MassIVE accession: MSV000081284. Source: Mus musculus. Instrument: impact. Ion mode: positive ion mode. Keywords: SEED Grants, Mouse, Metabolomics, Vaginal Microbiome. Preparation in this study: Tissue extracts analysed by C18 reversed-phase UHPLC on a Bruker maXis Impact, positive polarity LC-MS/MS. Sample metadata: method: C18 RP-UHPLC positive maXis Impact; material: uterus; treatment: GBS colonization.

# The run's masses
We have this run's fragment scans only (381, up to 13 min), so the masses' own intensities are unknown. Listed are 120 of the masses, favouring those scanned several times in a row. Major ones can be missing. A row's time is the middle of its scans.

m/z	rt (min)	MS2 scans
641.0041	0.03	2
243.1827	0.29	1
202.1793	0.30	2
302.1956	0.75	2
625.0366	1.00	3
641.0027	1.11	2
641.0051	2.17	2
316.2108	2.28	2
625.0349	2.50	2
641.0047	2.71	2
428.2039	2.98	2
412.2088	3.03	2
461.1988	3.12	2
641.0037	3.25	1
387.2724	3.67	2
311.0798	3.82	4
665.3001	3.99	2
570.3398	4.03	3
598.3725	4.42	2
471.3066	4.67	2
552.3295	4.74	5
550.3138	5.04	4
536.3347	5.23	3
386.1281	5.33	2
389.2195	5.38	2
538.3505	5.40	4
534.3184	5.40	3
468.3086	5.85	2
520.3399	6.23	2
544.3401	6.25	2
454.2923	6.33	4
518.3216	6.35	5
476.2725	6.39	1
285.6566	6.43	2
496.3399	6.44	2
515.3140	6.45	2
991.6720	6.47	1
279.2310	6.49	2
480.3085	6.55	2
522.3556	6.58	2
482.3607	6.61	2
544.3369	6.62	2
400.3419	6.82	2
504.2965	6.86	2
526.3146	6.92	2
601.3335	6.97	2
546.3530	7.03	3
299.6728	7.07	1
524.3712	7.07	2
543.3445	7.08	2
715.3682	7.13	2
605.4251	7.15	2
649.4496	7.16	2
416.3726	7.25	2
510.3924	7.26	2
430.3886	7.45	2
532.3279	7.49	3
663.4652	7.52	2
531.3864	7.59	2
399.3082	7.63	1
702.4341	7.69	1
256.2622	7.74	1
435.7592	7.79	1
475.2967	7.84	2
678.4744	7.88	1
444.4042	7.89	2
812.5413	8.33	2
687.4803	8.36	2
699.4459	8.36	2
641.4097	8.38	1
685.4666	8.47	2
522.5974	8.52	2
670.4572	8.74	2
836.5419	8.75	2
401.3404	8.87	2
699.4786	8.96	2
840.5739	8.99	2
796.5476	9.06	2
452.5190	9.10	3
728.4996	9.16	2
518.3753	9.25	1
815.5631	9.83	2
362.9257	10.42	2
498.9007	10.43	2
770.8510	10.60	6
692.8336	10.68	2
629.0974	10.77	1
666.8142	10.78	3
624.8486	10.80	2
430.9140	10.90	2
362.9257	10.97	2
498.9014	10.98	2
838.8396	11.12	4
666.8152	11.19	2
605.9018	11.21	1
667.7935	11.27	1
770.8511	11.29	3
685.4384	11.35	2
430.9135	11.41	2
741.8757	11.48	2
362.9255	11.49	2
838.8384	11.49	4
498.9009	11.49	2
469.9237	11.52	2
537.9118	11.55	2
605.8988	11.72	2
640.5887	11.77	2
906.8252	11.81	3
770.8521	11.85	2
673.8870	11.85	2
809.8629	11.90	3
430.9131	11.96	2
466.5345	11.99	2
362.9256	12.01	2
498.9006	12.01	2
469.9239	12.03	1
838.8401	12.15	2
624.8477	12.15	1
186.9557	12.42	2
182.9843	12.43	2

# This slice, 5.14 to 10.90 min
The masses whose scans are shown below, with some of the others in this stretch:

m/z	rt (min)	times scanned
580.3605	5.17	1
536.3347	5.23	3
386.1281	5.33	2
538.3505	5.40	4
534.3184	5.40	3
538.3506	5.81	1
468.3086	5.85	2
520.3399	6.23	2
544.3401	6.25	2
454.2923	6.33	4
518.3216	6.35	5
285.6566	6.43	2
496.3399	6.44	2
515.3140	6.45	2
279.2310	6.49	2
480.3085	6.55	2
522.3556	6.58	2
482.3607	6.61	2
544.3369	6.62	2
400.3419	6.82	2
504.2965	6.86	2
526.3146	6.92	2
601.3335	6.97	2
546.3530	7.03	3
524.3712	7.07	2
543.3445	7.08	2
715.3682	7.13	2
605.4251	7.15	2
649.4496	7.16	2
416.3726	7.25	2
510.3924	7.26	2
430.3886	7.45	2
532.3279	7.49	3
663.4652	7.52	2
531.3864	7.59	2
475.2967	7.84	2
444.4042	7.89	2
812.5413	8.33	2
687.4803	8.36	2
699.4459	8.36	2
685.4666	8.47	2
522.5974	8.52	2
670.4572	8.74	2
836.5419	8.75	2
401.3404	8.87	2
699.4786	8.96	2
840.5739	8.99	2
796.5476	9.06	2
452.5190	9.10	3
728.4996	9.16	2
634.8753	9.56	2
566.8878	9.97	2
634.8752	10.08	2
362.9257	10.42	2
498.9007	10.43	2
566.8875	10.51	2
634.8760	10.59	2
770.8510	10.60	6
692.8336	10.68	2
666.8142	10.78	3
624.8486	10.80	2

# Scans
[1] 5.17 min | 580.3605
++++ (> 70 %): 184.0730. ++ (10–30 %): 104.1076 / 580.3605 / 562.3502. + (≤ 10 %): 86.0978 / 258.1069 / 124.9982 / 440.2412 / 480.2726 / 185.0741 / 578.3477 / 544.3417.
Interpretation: Ion C28H55NO9P+, likely [M+H]+ of C28H54NO9P; structure open. Estimated probability 0.90. Likely class: Glycerophospholipids.
Assigned peaks: 580.3605: C28H55NO9P+ (precursor); 562.3502: C28H53NO8P+ loss of H2O; 440.2412: C19H39NO8P+; 104.1076: C5H14NO+

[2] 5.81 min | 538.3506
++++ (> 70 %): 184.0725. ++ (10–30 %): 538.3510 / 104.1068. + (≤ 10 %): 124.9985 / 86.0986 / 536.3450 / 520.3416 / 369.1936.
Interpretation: Probably LPC 18:1;O, C26H52NO8P, as [M+H]+. Estimated probability 0.90.
Assigned peaks: 520.3416: C26H51NO7P+ loss of H2O; 104.1068: C5H14NO+

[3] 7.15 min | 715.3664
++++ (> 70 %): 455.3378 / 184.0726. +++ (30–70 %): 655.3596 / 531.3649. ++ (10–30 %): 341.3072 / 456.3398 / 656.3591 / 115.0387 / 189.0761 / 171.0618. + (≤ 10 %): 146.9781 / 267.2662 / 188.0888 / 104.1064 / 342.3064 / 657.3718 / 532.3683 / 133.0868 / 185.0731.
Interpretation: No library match. Formula: undetermined. Small ions: 115.0387 C5H7O3+, 104.1064 C5H14NO+.

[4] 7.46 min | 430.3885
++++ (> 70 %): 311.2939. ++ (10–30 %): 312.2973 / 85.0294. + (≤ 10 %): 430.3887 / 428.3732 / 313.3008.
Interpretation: Tentative composition C25H52NO4+. Estimated probability 0.87.
Assigned peaks: 430.3887: C25H52NO4+ (precursor); 311.2939: C20H39O2+
Chance of each structure for C25H52NO4 [M]+: bis(2-hydroxyethyl)-methyl-(2-octadecanoyloxyethyl)azanium, CCCCCCCCCCCCCCCCCC(=O)OCC[N+](C)(CCO)CCO 0.45; none of these 0.55

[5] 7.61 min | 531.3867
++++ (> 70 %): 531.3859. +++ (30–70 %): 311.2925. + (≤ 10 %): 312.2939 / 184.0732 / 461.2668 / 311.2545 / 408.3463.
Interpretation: Tentative composition C27H56NaO8+. This ion alone may not settle the call.

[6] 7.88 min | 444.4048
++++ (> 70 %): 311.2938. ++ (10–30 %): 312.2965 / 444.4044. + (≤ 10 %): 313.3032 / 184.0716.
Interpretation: Tentative composition C26H54NO4+. Estimated probability 0.68.
Assigned peaks: 444.4044: C26H54NO4+ (precursor); 311.2938: C20H39O2+
Chance of each structure for C26H54NO4 [M]+: CCCCCCCCCCCCCCCCCC(=O)OCC[N+](C)(C)CCOCCO (in silico) 0.11; none of these 0.89

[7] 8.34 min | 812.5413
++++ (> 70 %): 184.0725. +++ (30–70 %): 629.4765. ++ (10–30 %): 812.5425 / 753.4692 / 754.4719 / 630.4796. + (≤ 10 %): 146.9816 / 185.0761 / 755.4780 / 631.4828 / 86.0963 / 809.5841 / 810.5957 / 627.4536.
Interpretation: Tentative composition C42H80NNaO10P+. Estimated probability 0.62.
Assigned peaks: 812.5425: C42H80NNaO10P+ (precursor); 753.4692: C39H71NaO10P+ loss of C3H9N; 146.9816: C2H5NaO4P+

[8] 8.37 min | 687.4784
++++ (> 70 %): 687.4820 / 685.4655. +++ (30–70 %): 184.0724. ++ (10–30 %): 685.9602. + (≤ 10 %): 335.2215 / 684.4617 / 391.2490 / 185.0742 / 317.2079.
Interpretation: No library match. Ranked ion formulas (unconfirmed): C39H68NaO8+, score 0.09.

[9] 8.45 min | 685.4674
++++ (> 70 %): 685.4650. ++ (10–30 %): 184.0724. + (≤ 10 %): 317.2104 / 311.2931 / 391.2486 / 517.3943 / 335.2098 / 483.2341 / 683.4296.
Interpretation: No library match. Ranked ion formulas (unconfirmed): C33H71N2O8P2+, score 0.46.

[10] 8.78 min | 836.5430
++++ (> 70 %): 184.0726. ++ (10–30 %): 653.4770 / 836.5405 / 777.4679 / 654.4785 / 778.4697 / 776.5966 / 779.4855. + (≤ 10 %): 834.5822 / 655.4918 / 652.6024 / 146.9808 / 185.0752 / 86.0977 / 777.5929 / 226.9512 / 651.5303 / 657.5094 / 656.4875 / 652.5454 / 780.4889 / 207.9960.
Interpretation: [M+H]+ of C46H78NO10P; a weak lead is CCCc1oc(CCCCCCCCC(=O)OCC(COP(=O)([O-])OCC[N+](C)(C)C)OC(=O)CCCC=CCC=CCC=CCC=CCCCCCO)c(C)c1C or something close to it. A better scan would help confirm this. Estimated probability 0.51.
Assigned peaks: 836.5405: C46H79NO10P+ (precursor); 779.4855: C43H72O10P+ loss of C3H7N; 777.4679: C43H70O10P+ loss of C3H9N; 652.6024: C44H78NO2+

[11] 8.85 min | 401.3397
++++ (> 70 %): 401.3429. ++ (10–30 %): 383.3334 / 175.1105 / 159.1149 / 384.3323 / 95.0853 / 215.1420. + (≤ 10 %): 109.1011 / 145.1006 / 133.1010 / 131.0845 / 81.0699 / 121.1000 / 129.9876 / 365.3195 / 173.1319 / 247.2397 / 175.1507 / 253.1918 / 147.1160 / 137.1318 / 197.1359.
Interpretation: Ion formula C27H45O2+; adduct and structure open. A better scan would help confirm this.

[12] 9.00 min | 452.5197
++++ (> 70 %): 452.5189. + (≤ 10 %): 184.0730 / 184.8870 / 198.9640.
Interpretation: Reads as inorganic or metal-containing ion. A better scan would help confirm this. Estimated probability 0.78.

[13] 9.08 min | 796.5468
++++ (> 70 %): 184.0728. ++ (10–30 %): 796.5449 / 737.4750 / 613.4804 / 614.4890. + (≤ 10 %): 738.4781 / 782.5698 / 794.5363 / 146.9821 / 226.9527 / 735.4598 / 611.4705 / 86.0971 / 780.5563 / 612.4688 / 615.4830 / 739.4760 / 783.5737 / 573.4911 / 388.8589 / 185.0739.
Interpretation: Tentative composition C42H80NNaO9P+. Estimated probability 0.64. Likely class: Glycerophospholipids.
Assigned peaks: 796.5449: C42H80NNaO9P+ (precursor); 737.4750: C39H71NaO9P+ loss of C3H9N; 146.9821: C2H5NaO4P+

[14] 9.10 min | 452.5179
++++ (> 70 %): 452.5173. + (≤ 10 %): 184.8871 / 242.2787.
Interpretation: Reads as inorganic or metal-containing ion. A better scan would help confirm this. Estimated probability 0.78.

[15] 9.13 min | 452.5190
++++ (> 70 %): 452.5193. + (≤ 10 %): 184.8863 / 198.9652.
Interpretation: Reads as inorganic or metal-containing ion. Estimated probability 0.80.

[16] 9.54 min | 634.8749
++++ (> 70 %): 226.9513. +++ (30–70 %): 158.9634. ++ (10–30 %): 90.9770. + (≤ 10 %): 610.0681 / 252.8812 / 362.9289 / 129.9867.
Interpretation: Reads as salt cluster ion. Estimated probability 0.80.

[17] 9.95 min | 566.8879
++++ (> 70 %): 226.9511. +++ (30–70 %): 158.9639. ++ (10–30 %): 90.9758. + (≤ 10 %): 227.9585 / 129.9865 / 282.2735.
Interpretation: Reads as salt cluster ion. Estimated probability 0.80.

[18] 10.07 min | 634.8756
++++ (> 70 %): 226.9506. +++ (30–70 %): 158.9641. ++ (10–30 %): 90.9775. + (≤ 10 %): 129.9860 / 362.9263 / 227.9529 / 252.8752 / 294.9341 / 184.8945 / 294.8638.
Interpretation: Reads as salt cluster ion. Estimated probability 0.80.

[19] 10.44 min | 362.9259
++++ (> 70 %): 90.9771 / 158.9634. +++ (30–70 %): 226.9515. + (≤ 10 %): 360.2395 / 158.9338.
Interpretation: Reads as salt cluster ion. Estimated probability 0.80.

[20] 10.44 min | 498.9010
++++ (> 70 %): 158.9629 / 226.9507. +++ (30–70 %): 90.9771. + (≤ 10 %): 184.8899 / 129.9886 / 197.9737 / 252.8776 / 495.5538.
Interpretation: Reads as salt cluster ion. Estimated probability 0.96.

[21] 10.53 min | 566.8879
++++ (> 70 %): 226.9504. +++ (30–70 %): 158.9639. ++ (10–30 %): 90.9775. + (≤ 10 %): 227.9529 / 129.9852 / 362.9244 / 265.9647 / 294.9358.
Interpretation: Reads as salt cluster ion. Estimated probability 0.80.

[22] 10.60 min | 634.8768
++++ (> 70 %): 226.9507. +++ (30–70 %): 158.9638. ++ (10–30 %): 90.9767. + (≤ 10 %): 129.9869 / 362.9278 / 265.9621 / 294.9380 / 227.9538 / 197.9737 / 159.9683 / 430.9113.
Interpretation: Reads as salt cluster ion. Estimated probability 0.80.

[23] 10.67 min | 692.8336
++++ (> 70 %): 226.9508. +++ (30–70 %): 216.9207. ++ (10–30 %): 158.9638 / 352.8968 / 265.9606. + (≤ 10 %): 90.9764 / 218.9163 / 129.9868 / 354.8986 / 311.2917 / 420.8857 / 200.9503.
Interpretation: Reads as inorganic or metal-containing ion. Estimated probability 0.80.

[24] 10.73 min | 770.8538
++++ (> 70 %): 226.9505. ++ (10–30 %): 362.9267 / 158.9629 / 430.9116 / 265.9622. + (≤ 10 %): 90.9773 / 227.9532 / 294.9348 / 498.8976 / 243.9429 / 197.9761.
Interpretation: Reads as salt cluster ion. A better scan would help confirm this. Estimated probability 0.77.

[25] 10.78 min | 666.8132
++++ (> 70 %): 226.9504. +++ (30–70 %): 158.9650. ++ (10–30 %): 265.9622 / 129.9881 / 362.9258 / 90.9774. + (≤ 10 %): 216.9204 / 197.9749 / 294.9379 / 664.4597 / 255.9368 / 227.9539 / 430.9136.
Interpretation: Reads as inorganic or metal-containing ion. Estimated probability 0.80.

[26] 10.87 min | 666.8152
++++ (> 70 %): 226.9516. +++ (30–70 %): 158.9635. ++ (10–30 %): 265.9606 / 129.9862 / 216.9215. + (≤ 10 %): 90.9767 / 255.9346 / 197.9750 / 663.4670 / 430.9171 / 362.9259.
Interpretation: Reads as inorganic or metal-containing ion. Estimated probability 0.80.

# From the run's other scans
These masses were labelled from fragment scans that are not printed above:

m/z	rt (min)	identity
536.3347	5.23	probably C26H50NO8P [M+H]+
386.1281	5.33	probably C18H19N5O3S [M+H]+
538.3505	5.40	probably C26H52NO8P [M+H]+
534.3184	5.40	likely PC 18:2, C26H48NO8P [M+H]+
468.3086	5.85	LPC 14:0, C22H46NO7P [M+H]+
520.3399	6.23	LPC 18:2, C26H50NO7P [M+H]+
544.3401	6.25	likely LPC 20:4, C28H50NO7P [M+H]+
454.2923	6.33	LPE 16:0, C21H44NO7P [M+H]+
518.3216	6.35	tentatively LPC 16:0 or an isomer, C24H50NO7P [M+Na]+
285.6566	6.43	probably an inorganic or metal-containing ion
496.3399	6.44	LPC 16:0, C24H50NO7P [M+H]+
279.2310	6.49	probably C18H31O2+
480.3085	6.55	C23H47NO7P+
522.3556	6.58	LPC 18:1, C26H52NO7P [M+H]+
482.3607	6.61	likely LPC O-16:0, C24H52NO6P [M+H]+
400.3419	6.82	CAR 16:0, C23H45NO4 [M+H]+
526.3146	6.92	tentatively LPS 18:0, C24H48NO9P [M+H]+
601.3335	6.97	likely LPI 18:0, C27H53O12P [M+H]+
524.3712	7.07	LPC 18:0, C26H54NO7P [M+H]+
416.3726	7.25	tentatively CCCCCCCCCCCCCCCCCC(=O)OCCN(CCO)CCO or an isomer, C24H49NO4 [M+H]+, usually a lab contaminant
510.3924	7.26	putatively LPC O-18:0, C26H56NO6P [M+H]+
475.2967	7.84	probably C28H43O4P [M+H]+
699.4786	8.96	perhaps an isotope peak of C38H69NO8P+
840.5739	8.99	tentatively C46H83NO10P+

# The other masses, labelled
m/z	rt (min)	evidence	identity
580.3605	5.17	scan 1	probably C28H54NO9P [M+H]+
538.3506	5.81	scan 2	likely LPC 18:1;O, C26H52NO8P [M+H]+
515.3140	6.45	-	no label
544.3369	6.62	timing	probably [M+Na]+ of the molecule that gives 522.3556 (LPC 18:1)
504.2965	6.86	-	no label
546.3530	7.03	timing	probably [M+Na]+ of the molecule that gives 524.3712 (LPC 18:0)
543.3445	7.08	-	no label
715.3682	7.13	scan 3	no label
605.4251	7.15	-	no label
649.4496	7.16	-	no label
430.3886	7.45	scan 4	tentatively C25H52NO4+
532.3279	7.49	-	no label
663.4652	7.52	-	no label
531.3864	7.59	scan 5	tentatively C27H56NaO8+
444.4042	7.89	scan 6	tentatively C26H54NO4+
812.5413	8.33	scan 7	tentatively C42H80NNaO10P+
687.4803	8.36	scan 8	no label
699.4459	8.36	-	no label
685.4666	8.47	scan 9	no label
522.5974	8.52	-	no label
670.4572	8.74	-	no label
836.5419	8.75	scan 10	tentatively CCCc1oc(CCCCCCCCC(=O)OCC(COP(=O)([O-])OCC[N+](C)(C)C)OC(=O)CCCC=CCC=CCC=CCC=CCCCCCO)c(C)c1C or an isomer, C46H78NO10P [M+H]+
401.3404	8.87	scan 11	probably C27H45O2+
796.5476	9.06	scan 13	tentatively C42H80NNaO9P+
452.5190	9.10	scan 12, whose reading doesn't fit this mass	no label
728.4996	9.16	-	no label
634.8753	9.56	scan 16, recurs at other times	probably a salt cluster ion (perhaps background, or a peak's tail)
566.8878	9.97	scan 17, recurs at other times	probably a salt cluster ion (perhaps background, or a peak's tail)
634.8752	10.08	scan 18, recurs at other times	probably a salt cluster ion (perhaps background, or a peak's tail)
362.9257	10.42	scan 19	probably a salt cluster ion
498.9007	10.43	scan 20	probably a salt cluster ion
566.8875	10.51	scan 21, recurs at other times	probably a salt cluster ion (perhaps background, or a peak's tail)
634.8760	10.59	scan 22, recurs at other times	probably a salt cluster ion (perhaps background, or a peak's tail)
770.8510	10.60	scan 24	probably a salt cluster ion
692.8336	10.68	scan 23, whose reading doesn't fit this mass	no label
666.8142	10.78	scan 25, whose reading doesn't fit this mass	no label
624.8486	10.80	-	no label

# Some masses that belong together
- At 6.58 min, 2 masses probably come from one molecule, LPC 18:1 (C26H52NO7P): 522.3556 [M+H]+ and 544.3369 [M+Na]+.
- At 7.07 min, 2 masses probably come from one molecule, LPC 18:0 (C26H54NO7P): 524.3712 [M+H]+ and 546.3530 [M+Na]+.